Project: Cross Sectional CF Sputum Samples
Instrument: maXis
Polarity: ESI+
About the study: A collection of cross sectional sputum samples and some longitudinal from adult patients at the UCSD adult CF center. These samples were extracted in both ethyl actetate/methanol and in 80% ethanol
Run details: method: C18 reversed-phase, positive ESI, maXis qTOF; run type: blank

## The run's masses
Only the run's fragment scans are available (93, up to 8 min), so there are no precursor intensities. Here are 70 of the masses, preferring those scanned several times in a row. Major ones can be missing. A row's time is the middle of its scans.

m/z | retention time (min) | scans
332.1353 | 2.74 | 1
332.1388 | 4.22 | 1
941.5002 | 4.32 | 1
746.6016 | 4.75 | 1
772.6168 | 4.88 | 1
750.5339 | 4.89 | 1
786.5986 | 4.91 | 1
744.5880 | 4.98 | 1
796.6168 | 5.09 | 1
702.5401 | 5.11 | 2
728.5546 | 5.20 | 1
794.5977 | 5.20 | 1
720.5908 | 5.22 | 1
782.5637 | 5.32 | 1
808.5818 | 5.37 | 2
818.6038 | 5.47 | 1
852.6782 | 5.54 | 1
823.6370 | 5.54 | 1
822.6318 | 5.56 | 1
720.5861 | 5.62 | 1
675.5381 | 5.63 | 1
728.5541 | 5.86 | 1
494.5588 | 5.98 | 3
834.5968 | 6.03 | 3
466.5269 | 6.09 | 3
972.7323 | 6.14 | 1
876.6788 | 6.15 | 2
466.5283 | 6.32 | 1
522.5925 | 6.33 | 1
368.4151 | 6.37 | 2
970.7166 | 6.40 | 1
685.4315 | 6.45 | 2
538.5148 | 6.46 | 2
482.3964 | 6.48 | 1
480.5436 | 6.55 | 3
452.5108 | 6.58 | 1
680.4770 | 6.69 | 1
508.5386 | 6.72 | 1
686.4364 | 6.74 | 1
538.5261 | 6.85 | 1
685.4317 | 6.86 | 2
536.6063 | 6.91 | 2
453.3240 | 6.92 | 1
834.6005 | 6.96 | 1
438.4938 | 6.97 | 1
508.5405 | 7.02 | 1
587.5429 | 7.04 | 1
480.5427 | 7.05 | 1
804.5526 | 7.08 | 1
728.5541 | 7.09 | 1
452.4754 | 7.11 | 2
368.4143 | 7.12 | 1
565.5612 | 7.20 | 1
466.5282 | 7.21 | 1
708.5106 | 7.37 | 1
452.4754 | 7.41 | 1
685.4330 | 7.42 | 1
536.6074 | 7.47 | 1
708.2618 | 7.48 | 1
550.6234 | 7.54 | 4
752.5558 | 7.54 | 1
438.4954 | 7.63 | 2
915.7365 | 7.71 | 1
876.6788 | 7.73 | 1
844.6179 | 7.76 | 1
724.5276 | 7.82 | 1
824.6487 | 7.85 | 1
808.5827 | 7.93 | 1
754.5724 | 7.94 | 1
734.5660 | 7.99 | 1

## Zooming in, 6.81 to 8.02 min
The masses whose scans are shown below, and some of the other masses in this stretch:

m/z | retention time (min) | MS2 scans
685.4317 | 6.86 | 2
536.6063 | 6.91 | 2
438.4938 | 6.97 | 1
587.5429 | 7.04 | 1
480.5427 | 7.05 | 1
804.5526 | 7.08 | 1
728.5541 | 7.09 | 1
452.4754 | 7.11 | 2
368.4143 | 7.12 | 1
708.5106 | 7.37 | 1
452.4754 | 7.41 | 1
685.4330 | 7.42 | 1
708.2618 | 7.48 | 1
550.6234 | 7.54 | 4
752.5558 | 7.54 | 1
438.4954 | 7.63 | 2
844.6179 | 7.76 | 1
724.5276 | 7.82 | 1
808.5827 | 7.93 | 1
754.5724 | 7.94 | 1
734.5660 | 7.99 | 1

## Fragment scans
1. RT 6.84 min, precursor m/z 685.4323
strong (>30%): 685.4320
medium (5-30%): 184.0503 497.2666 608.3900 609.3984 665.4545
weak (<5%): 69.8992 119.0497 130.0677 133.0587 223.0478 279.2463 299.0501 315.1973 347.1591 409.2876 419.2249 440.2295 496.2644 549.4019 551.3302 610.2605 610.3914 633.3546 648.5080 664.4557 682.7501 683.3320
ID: Ion formula probably C42H63NaO4P+. This ion alone may not settle the call.

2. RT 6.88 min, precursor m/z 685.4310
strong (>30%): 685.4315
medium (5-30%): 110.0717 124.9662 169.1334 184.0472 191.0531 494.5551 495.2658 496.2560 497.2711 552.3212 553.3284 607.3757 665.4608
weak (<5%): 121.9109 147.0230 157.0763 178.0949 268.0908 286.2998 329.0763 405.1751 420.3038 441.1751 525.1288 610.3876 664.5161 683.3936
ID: Ion formula probably C42H63NaO4P+. This ion alone may not settle the call.

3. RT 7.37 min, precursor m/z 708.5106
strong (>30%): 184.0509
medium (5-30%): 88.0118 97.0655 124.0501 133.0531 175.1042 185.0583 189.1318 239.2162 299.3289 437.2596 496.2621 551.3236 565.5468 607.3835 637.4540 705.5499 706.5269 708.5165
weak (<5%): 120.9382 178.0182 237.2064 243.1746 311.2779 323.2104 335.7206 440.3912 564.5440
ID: Small ions: 124.0501 C5H6N3O+, 97.0655 C6H9O+.

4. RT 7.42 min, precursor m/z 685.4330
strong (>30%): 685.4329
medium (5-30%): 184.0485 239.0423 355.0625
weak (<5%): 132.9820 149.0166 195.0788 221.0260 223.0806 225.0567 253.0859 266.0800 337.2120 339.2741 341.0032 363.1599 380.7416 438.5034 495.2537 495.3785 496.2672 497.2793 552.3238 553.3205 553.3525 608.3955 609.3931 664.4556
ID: Ion formula probably C42H63NaO4P+. This ion alone may not settle the call.

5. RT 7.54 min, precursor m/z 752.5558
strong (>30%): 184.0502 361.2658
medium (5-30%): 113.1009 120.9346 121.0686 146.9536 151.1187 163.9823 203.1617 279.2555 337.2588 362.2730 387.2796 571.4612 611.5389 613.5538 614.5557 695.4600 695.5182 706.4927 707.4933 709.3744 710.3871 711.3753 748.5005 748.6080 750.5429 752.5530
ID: Candidate ion formulas, none certain: C41H80NNaO7P+ 0.31. Losses from the precursor: C2H8NO4P to 611.5389.

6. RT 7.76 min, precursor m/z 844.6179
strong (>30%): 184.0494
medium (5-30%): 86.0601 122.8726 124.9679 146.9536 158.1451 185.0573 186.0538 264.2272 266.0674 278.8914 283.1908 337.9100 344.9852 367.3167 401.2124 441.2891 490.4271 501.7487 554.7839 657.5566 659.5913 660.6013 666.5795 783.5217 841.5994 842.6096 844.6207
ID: Small ions: 86.0601 C4H8NO+.

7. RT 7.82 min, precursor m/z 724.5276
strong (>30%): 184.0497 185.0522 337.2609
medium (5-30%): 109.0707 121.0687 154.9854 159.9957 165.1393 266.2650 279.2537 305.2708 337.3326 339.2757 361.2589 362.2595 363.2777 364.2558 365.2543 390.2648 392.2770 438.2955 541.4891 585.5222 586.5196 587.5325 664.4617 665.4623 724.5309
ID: Small ions: 165.1393 C10H17N2+.

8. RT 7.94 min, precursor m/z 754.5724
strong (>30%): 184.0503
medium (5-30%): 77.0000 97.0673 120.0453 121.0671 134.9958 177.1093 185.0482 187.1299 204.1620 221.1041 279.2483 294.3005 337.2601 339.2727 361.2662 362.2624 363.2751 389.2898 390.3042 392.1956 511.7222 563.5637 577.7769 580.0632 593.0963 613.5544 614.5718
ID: Tentatively the lipid PE O-38:4 (C43H80NO7P, [M+H]+).

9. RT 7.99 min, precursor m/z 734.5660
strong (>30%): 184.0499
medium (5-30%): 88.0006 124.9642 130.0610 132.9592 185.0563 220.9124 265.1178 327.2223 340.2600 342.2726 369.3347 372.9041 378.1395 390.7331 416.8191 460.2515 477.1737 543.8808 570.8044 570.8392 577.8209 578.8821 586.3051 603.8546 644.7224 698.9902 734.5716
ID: Ion formula probably C40H81NO8P+.
Assigned peaks: 124.9642 CH2O5P+; 340.2600 C16H39NO4P+; 369.3347 C23H45O3+; 734.5716 C40H81NO8P+ precursor

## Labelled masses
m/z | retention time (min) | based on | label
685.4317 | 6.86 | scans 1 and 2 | tentatively C42H63NaO4P+
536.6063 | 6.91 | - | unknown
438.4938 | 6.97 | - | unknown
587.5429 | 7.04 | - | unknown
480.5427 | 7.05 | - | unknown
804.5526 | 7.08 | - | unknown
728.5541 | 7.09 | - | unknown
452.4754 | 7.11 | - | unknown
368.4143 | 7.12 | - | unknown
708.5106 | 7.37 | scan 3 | unknown
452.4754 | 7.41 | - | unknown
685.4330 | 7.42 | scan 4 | tentatively C42H63NaO4P+
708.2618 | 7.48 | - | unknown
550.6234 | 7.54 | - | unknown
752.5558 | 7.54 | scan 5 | unknown
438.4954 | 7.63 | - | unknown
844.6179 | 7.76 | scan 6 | unknown
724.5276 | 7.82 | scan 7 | unknown
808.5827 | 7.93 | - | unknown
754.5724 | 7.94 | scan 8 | tentatively PE O-38:4, C43H80NO7P [M+H]+
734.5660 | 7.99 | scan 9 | tentatively C40H81NO8P+